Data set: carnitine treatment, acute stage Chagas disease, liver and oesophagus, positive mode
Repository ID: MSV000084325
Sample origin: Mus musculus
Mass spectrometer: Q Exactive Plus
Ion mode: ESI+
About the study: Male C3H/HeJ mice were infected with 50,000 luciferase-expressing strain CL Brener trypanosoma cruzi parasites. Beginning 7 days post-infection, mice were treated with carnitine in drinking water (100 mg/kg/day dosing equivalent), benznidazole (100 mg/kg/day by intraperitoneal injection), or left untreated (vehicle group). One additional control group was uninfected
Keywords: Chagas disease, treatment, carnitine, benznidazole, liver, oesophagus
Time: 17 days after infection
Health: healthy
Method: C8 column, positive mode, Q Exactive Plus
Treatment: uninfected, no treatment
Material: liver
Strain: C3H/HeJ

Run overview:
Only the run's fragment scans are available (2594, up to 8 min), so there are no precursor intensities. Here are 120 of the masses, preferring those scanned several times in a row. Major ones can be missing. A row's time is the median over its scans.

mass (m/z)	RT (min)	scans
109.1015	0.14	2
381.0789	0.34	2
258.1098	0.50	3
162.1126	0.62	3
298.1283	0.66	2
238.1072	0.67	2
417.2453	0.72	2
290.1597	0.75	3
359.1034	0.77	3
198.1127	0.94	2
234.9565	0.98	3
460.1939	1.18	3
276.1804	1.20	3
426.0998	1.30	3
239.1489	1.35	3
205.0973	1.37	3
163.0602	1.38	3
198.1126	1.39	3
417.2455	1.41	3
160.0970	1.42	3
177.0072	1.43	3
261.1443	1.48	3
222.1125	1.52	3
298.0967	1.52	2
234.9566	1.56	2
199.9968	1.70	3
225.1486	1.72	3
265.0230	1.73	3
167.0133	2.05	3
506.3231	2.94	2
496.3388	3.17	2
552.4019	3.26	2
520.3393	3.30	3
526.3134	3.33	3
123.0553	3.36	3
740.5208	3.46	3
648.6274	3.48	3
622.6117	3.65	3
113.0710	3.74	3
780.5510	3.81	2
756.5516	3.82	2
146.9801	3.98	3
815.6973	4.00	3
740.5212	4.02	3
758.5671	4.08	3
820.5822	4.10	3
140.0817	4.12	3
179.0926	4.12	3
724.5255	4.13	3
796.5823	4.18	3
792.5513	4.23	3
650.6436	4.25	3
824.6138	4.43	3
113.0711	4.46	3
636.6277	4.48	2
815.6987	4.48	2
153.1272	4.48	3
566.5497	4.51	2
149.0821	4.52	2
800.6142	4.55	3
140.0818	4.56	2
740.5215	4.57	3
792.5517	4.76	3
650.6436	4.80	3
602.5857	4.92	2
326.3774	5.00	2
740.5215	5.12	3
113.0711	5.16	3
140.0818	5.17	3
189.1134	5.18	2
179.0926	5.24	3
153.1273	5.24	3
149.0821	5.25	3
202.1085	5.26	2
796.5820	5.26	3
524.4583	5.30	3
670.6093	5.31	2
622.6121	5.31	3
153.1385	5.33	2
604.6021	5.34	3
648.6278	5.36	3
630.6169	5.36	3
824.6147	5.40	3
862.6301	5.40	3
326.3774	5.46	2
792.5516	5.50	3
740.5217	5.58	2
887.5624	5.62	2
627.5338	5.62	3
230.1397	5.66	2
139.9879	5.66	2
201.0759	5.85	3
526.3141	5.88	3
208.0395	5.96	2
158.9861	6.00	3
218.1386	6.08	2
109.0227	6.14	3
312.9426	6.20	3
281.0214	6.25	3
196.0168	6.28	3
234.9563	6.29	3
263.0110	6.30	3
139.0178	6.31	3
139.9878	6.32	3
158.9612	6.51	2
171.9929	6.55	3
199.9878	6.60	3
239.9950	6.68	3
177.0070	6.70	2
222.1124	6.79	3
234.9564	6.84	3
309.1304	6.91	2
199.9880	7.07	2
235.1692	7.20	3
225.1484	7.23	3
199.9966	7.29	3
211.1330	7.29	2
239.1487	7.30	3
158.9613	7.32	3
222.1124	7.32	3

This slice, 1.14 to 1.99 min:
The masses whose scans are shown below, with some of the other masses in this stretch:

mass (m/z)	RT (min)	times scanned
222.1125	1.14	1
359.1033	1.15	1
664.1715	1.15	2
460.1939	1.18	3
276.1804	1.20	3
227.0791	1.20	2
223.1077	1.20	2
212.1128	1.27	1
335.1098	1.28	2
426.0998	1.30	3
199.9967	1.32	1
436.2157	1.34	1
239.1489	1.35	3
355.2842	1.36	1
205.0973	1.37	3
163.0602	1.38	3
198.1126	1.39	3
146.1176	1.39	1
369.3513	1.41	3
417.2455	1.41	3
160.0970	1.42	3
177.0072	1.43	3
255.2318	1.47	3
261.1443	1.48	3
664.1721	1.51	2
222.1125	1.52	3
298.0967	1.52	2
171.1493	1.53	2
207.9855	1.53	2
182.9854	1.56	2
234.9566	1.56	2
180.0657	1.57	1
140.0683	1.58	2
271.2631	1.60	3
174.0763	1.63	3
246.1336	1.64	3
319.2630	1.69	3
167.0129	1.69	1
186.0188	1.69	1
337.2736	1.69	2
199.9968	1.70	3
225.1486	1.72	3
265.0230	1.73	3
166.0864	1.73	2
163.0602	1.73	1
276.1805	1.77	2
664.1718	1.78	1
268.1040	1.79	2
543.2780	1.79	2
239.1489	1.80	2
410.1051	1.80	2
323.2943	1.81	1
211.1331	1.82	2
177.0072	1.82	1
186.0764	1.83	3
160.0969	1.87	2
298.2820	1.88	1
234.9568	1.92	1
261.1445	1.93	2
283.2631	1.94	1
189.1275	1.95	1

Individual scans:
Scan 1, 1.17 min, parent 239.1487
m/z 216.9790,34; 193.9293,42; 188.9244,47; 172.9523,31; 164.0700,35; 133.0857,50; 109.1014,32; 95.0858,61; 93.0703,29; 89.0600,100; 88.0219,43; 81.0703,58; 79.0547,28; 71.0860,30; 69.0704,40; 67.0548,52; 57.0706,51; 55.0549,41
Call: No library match. Formula: undetermined. Fragments with one fitting formula: 93.0703 C7H9+, 89.0600 C4H9O2+, 81.0703 C6H9+, 79.0547 C6H7+, 71.0860 C5H11+, 69.0704 C5H9+, 67.0548 C5H7+, 57.0706 C4H9+, 55.0549 C4H7+. Often a marker: 89.0600 (polyethylene glycol unit); isomers are possible.

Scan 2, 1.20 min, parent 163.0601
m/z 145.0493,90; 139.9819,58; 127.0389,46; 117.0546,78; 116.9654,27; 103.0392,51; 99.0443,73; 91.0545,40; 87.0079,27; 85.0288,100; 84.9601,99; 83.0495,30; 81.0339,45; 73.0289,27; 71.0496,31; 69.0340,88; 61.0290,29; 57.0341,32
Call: Composition C6H11O5+; not identified further.
Peak formulas, by exact mass:
- 145.0493 = C6H9O4+ (H2O lost)
- 127.0389 = C6H7O3+ (2 H2O lost)
- 117.0546 = C5H9O3+ (CH2O2 lost)
- 103.0392 = C4H7O3+ (C2H4O2 lost)
- 99.0443 = C5H7O2+ (CH2O2 + H2O lost)
- 87.0079 = C3H3O3+ (C3H8O2 lost)
- 85.0288 = C4H5O2+ (C2H6O3 lost)
- 83.0495 = C5H7O+ (CH4O4 lost)
- 81.0339 = C5H5O+
- 73.0289 = C3H5O2+ (C3H6O3 lost)
- 71.0496 = C4H7O+ (C2H4O4 lost)
- 69.0340 = C4H5O+ (C2H6O4 lost)
- 61.0290 = C2H5O2+
- 57.0341 = C3H5O+

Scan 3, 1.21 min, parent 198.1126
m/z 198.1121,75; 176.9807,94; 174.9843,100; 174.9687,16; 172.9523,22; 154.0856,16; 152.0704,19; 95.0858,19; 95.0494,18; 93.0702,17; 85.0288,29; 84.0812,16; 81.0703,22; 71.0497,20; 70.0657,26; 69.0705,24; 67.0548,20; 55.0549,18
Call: Composition C10H16NO3+; not identified further.
Candidates for C10H12O3 [M+NH4]+, with the chance of each:
- Coniferyl alcohol, COc1cc(C=CCO)ccc1O 0.11
- none of these 0.89
Peak formulas, by exact mass:
- 198.1121 = C10H16NO3+ precursor
- 154.0856 = C8H12NO2+ (C2H4O lost)
- 152.0704 = C8H10NO2+ (C2H6O lost)
- 95.0858 = C7H11+
- 95.0494 = C6H7O+
- 93.0702 = C7H9+
- 85.0288 = C4H5O2+
- 84.0812 = C5H10N+
- 81.0703 = C6H9+
- 71.0497 = C4H7O+
- 70.0657 = C4H8N+
- 69.0705 = C5H9+
- 67.0548 = C5H7+
- 55.0549 = C4H7+

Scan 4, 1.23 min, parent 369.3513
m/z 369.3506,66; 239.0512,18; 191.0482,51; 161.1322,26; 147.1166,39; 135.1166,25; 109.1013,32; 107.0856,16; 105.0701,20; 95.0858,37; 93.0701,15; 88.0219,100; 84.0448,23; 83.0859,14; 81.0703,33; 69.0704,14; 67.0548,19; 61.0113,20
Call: Composition C27H45+; not identified further.
Candidates, with the chance of each:
- Cholestan-3-One, CC(C)CCCC(C)C1CCC2C3CCC4CC(=O)CCC4(C)C3CCC12C as [M+H-H2O]+ 0.10
- 5-beta-cholestan-3-beta,6-beta-diol, CC(C)CCCC(C)C1CCC2C3CC(O)C4CC(O)CCC4(C)C3CCC12C as [M+H-2H2O]+ 0.10
- 5alpha-Hydroxycholesterol, CC(C)CCCC(C)C1CCC2C3CCC4(O)CC(O)CCC4(C)C3CCC12C as [M+H-2H2O]+ 0.05
- CC(C)CCCC(C)C1CCC2C3CCC4CC(O)CC(O)C4(C)C3CCC12C as [M+H-2H2O]+ 0.05
- 5alpha-cholestane-5,6beta-diol, CC(C)CCCC(C)C1CCC2C3CC(O)C4(O)CCCCC4(C)C3CCC12C as [M+H-2H2O]+ 0.04
- none of these 0.66
Peak formulas, by exact mass:
- 369.3506 = C27H45+ precursor
- 161.1322 = C12H17+
- 147.1166 = C11H15+
- 135.1166 = C10H15+
- 109.1013 = C8H13+
- 107.0856 = C8H11+
- 105.0701 = C8H9+
- 95.0858 = C7H11+
- 93.0701 = C7H9+
- 83.0859 = C6H11+
- 81.0703 = C6H9+
- 69.0704 = C5H9+
- 67.0548 = C5H7+

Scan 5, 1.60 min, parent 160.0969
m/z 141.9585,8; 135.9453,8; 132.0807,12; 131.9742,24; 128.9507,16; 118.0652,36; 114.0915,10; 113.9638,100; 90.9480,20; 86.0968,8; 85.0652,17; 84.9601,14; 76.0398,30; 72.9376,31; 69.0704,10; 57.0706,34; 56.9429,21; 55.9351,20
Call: C7H14NO3+; most likely C7H13NO3 as [M+H]+. No structure assigned. Much of the strong signal is not assigned to this ion.

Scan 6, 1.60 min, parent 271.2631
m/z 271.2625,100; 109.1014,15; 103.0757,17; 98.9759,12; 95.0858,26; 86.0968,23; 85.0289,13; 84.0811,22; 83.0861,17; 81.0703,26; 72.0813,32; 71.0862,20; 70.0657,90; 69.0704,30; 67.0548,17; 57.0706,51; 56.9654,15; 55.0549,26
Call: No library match. Formula: undetermined. Fragments with one fitting formula: 103.0757 C5H11O2+, 83.0861 C6H11+, 71.0862 C5H11+, 70.0657 C4H8N+, 69.0704 C5H9+, 67.0548 C5H7+, 57.0706 C4H9+, 55.0549 C4H7+. Often a marker: 70.0657 (proline immonium); isomers are possible.

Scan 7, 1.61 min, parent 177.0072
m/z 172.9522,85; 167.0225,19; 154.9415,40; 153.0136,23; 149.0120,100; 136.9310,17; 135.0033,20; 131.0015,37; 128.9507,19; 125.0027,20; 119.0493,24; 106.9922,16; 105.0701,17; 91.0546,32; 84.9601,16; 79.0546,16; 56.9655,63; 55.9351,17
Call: Likely iron adduct ion: FeC2H9N4O2+.

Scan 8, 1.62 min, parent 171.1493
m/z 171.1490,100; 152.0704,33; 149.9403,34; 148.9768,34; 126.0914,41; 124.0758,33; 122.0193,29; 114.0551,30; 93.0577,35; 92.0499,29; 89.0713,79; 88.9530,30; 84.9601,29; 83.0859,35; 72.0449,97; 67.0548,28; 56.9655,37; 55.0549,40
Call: Best ion formula, uncertain: C9H19N2O+.
Peak formulas, by exact mass:
- 171.1490 = C9H19N2O+ precursor
- 126.0914 = C7H12NO+ (C2H7N lost)
- 93.0577 = C6H7N+•
- 92.0499 = C6H6N+
- 89.0713 = C3H9N2O+ (C6H10 lost)
- 83.0859 = C6H11+ (C3H8N2O lost)
- 72.0449 = C3H6NO+ (C6H13N lost)
- 67.0548 = C5H7+
- 55.0549 = C4H7+

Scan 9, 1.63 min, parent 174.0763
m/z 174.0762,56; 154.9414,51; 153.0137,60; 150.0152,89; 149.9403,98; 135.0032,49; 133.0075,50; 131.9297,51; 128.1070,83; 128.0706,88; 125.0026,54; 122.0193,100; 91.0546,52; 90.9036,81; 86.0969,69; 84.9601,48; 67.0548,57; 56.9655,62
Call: Best ion formula, uncertain: C7H12NO4+. This scan alone may not settle the call. Much of the strong signal is not assigned to this ion.

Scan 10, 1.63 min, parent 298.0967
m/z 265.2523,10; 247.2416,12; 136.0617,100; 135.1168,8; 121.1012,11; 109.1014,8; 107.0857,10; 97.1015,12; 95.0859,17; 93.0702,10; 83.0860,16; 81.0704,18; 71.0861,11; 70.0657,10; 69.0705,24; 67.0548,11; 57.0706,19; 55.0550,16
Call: [M+H]+ of C11H15N5O3S, probably 5'-methylthioadenosine, CSCC1OC(n2cnc3c(N)ncnc32)C(O)C1O. Likely class: 5'-deoxyribonucleosides.
Candidates for C11H15N5O3S [M+H]+, with the chance of each:
- 5'-methylthioadenosine, CSCC1OC(n2cnc3c(N)ncnc32)C(O)C1O 0.80
- none of these 0.20
Peak formulas, by exact mass:
- 136.0617 = C5H6N5+ protonated adenine
- 109.1014 = C8H13+
- 107.0857 = C8H11+
- 97.1015 = C7H13+
- 95.0859 = C7H11+
- 93.0702 = C7H9+
- 83.0860 = C6H11+
- 81.0704 = C6H9+
- 71.0861 = C5H11+
- 70.0657 = C4H8N+
- 69.0705 = C5H9+
- 67.0548 = C5H7+
- 57.0706 = C4H9+
- 55.0550 = C4H7+

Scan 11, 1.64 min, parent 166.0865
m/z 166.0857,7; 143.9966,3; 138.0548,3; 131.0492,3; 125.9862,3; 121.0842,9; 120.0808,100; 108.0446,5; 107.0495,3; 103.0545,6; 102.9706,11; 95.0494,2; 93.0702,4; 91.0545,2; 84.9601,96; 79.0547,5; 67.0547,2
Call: Composition C9H12NO2+; not identified further. May be an in-source fragment. Much of the strong signal is not assigned to this ion.

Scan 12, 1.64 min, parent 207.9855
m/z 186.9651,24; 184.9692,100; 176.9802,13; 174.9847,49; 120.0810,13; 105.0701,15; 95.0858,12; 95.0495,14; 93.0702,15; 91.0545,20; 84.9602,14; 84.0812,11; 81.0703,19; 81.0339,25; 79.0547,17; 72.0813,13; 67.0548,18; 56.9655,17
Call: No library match. Formula: undetermined.

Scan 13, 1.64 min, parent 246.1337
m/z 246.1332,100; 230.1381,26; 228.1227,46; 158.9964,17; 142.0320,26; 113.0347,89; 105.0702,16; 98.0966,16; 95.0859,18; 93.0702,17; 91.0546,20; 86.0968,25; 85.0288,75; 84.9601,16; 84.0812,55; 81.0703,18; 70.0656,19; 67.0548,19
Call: Best ion formula, uncertain: C11H20NO5+. Another ion of the same compound would help confirm this.
Peak formulas, by exact mass:
- 246.1332 = C11H20NO5+ precursor
- 228.1227 = C11H18NO4+ (H2O lost)
- 105.0702 = C8H9+
- 98.0966 = C6H12N+
- 95.0859 = C7H11+
- 93.0702 = C7H9+
- 91.0546 = C7H7+
- 86.0968 = C5H12N+
- 85.0288 = C4H5O2+
- 84.0812 = C5H10N+
- 81.0703 = C6H9+
- 70.0656 = C4H8N+
- 67.0548 = C5H7+

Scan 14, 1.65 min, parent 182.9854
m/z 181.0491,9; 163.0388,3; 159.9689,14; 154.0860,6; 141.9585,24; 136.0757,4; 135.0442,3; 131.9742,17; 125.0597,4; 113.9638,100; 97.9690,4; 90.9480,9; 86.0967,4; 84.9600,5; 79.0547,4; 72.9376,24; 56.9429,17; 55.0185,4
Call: Likely iron adduct ion: FeC5H7N2O2+.

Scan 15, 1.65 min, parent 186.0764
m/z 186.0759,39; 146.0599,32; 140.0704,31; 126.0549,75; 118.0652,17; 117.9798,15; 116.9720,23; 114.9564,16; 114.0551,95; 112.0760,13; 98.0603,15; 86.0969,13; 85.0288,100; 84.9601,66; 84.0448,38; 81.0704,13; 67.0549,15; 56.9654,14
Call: Best ion formula, uncertain: C8H12NO4+.
Peak formulas, by exact mass:
- 186.0759 = C8H12NO4+ precursor
- 140.0704 = C7H10NO2+ (CH2O2 lost)
- 126.0549 = C6H8NO2+ (C2H4O2 lost)
- 114.0551 = C5H8NO2+ (C3H4O2 lost)
- 112.0760 = C6H10NO+ (C2H2O3 lost)
- 98.0603 = C5H8NO+ (C3H4O3 lost)
- 86.0969 = C5H12N+ (C3O4 lost)
- 85.0288 = C4H5O2+
- 84.0448 = C4H6NO+
- 81.0704 = C6H9+
- 67.0549 = C5H7+

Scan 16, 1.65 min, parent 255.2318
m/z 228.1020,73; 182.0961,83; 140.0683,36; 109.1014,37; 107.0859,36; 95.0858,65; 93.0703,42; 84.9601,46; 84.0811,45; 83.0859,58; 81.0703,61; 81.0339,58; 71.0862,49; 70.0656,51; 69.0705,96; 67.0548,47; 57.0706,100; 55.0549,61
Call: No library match. Formula: undetermined. Fragments with one fitting formula: 109.1014 C8H13+, 95.0858 C7H11+, 83.0859 C6H11+, 81.0703 C6H9+, 71.0862 C5H11+, 69.0705 C5H9+, 67.0548 C5H7+, 57.0706 C4H9+, 55.0549 C4H7+.

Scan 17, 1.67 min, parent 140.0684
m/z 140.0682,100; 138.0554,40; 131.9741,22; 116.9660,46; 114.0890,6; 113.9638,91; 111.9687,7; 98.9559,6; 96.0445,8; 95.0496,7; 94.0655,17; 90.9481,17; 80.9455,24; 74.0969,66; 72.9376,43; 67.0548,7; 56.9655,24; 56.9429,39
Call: Reads as inorganic or metal-containing ion. This scan alone may not settle the call.

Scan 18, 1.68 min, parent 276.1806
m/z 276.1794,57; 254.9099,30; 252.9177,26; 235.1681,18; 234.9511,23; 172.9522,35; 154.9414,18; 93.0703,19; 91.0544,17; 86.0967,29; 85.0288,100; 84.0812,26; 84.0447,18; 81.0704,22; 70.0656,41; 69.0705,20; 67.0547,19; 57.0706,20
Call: A weak lead: CAR 6:0;O, C13H25NO5, [M+H]+.
Peak formulas, by exact mass:
- 276.1794 = C13H26NO5+ precursor
- 93.0703 = C7H9+
- 91.0544 = C7H7+
- 86.0967 = C5H12N+
- 85.0288 = C4H5O2+
- 84.0812 = C5H10N+
- 84.0447 = C4H6NO+
- 81.0704 = C6H9+
- 70.0656 = C4H8N+
- 69.0705 = C5H9+
- 67.0547 = C5H7+
- 57.0706 = C4H9+

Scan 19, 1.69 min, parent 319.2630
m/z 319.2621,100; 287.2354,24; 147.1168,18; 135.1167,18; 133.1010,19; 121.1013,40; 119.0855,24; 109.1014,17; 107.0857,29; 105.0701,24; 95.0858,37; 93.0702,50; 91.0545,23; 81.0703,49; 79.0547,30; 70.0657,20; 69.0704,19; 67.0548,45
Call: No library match. Formula: undetermined. Fragments with one fitting formula: 147.1168 C11H15+, 135.1167 C10H15+, 133.1010 C10H13+, 121.1013 C9H13+, 119.0855 C9H11+, 109.1014 C8H13+, 107.0857 C8H11+, 105.0701 C8H9+, 95.0858 C7H11+, 93.0702 C7H9+, 91.0545 C7H7+, 81.0703 C6H9+, 79.0547 C6H7+, 70.0657 C4H8N+, 69.0704 C5H9+, 67.0548 C5H7+. Often a marker: 91.0545 (benzyl or tropylium), 70.0657 (proline immonium); isomers are possible.

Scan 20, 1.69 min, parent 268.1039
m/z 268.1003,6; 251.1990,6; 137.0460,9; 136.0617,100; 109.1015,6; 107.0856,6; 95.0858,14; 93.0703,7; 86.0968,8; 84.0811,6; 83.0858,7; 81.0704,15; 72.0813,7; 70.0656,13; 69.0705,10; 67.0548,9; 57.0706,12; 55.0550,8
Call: Tentatively Adenosine, Nc1ncnc2c1ncn2C1OC(CO)C(O)C1O or a related isomer (C10H13N5O4, [M+H]+).
Candidates for C10H13N5O4 [M+H]+, with the chance of each:
- Adenosine, Nc1ncnc2c1ncn2C1OC(CO)C(O)C1O 0.28
- 2-(hydroxymethyl)-5-(2-imino-1H-purin-9-yl)oxolane-3,4-diol, N=c1nc2c(c[nH]1)ncn2C1OC(CO)C(O)C1O 0.05
- none of these 0.67
Peak formulas, by exact mass:
- 137.0460 = C5H5N4O+
- 136.0617 = C5H6N5+
- 95.0858 = C7H11+
- 93.0703 = C7H9+
- 84.0811 = C5H10N+
- 83.0858 = C6H11+
- 81.0704 = C6H9+
- 72.0813 = C4H10N+
- 70.0656 = C4H8N+
- 69.0705 = C5H9+
- 67.0548 = C5H7+
- 57.0706 = C4H9+
- 55.0550 = C4H7+

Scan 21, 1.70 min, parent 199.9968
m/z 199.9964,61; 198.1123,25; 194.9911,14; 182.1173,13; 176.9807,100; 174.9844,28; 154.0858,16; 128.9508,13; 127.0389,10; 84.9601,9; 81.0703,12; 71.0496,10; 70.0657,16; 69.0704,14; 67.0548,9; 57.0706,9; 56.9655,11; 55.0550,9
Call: Likely iron adduct ion: FeC2H9N4O2Na+. This scan alone may not settle the call.

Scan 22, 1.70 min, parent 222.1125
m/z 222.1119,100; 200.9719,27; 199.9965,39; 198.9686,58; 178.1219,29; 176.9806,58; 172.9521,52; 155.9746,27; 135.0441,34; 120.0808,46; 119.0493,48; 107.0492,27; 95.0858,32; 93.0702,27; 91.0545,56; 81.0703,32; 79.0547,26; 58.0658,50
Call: Composition C12H16NO3+; not identified further. This scan alone may not settle the call.
Peak formulas, by exact mass:
- 222.1119 = C12H16NO3+ precursor
- 135.0441 = C8H7O2+ (C4H9NO lost)
- 120.0808 = C8H10N+
- 119.0493 = C8H7O+
- 107.0492 = C7H7O+
- 95.0858 = C7H11+
- 93.0702 = C7H9+
- 91.0545 = C7H7+
- 81.0703 = C6H9+
- 79.0547 = C6H7+
- 58.0658 = C3H8N+

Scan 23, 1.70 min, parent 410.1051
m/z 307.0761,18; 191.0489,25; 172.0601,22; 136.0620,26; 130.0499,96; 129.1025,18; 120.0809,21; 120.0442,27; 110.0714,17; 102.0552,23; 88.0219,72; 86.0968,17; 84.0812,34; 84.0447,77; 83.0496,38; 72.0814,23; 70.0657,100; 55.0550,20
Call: C14H24N3O7S2+; most likely C14H23N3O7S2 as [M+H]+. No structure assigned.
Candidates for C14H23N3O7S2 [M+H]+, with the chance of each:
- CSCSCC(NC(=O)CCC(NC(C)=O)C(=O)O)C(=O)NCC(=O)O (in silico) 0.13
- CSCSCC(NC(=O)C(CCC(=O)O)NC(C)=O)C(=O)NCC(=O)O 0.08
- CSSCCC(NC(=O)CCC(NC(C)=O)C(=O)O)C(=O)NCC(=O)O (in silico) 0.03
- none of these 0.76
Peak formulas, by exact mass:
- 307.0761 = C14H15N2O4S+
- 172.0601 = C7H10NO4+
- 130.0499 = C5H8NO3+
- 129.1025 = C6H13N2O+
- 120.0809 = C8H10N+
- 120.0442 = C7H6NO+
- 110.0714 = C5H8N3+
- 102.0552 = C4H8NO2+
- 88.0219 = C3H6NS+
- 86.0968 = C5H12N+
- 84.0812 = C5H10N+
- 84.0447 = C4H6NO+
- 83.0496 = C5H7O+
- 72.0814 = C4H10N+
- 70.0657 = C4H8N+
- 55.0550 = C4H7+

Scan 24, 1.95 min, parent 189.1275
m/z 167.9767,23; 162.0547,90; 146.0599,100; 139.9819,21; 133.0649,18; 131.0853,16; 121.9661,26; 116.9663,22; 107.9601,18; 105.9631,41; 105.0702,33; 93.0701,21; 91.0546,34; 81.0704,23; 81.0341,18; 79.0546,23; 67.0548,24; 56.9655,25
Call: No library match. Formula: undetermined. Neutral losses: C4H8 to 133.0649. Fragments with one fitting formula: 131.0853 C10H11+, 105.0702 C8H9+, 93.0701 C7H9+, 91.0546 C7H7+, 81.0704 C6H9+, 81.0341 C5H5O+, 79.0546 C6H7+, 67.0548 C5H7+. Often a marker: 91.0546 (benzyl or tropylium); isomers are possible.

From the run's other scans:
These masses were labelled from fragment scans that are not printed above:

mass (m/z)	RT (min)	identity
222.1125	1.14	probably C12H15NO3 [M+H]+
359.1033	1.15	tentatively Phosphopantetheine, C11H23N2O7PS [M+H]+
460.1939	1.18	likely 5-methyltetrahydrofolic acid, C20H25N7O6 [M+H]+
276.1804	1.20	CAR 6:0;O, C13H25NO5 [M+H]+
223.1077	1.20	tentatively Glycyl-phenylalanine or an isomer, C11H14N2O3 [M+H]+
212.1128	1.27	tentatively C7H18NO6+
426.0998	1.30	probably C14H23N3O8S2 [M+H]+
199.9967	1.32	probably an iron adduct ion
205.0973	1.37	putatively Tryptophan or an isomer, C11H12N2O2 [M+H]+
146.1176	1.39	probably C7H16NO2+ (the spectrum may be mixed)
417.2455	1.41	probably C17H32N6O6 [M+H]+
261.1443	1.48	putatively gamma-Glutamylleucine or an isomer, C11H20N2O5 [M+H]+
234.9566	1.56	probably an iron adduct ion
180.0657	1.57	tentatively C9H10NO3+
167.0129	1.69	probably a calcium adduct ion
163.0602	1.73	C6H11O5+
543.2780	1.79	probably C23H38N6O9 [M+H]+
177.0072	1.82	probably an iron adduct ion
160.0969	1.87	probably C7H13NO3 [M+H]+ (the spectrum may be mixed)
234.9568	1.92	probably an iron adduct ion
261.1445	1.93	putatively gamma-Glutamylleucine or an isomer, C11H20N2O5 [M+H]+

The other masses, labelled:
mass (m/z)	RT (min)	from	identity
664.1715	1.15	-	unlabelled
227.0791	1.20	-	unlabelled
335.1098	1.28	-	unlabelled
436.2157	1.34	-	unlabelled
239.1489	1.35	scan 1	unlabelled
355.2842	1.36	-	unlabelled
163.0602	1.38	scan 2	C6H11O5+
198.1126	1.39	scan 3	C10H16NO3+
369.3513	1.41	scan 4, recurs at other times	C27H45+ (perhaps background, or a peak's tail)
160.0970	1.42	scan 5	probably C7H13NO3 [M+H]+ (the spectrum may be mixed)
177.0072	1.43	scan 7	probably an iron adduct ion
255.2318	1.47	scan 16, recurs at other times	unlabelled (perhaps background, or a peak's tail)
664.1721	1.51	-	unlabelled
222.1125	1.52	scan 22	probably C12H16NO3+
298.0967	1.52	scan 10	likely 5'-methylthioadenosine, C11H15N5O3S [M+H]+
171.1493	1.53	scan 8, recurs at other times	tentatively C9H19N2O+ (perhaps background, or a peak's tail)
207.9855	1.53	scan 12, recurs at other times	unlabelled (perhaps background, or a peak's tail)
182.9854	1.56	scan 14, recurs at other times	probably an iron adduct ion (perhaps background, or a peak's tail)
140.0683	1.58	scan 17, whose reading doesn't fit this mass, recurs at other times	unlabelled (perhaps background, or a peak's tail)
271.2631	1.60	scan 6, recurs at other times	unlabelled (perhaps background, or a peak's tail)
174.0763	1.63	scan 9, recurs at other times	tentatively C7H12NO4+ (the spectrum may be mixed) (perhaps background, or a peak's tail)
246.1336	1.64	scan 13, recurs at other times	tentatively C11H20NO5+ (perhaps background, or a peak's tail)
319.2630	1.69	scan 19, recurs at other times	unlabelled (perhaps background, or a peak's tail)
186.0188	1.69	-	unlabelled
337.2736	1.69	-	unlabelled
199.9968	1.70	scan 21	probably an iron adduct ion
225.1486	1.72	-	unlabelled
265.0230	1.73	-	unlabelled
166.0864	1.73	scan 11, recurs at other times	probably C9H12NO2+ (the spectrum may be mixed) (perhaps background, or a peak's tail)
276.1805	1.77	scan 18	tentatively CAR 6:0;O, C13H25NO5 [M+H]+
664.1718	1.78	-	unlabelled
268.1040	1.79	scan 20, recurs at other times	tentatively Adenosine or an isomer, C10H13N5O4 [M+H]+ (perhaps background, or a peak's tail)
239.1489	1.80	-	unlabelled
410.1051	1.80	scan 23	probably C14H23N3O7S2 [M+H]+
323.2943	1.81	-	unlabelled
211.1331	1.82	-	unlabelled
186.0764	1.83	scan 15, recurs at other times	tentatively C8H12NO4+ (perhaps background, or a peak's tail)
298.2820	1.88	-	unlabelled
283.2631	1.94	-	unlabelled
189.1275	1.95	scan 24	unlabelled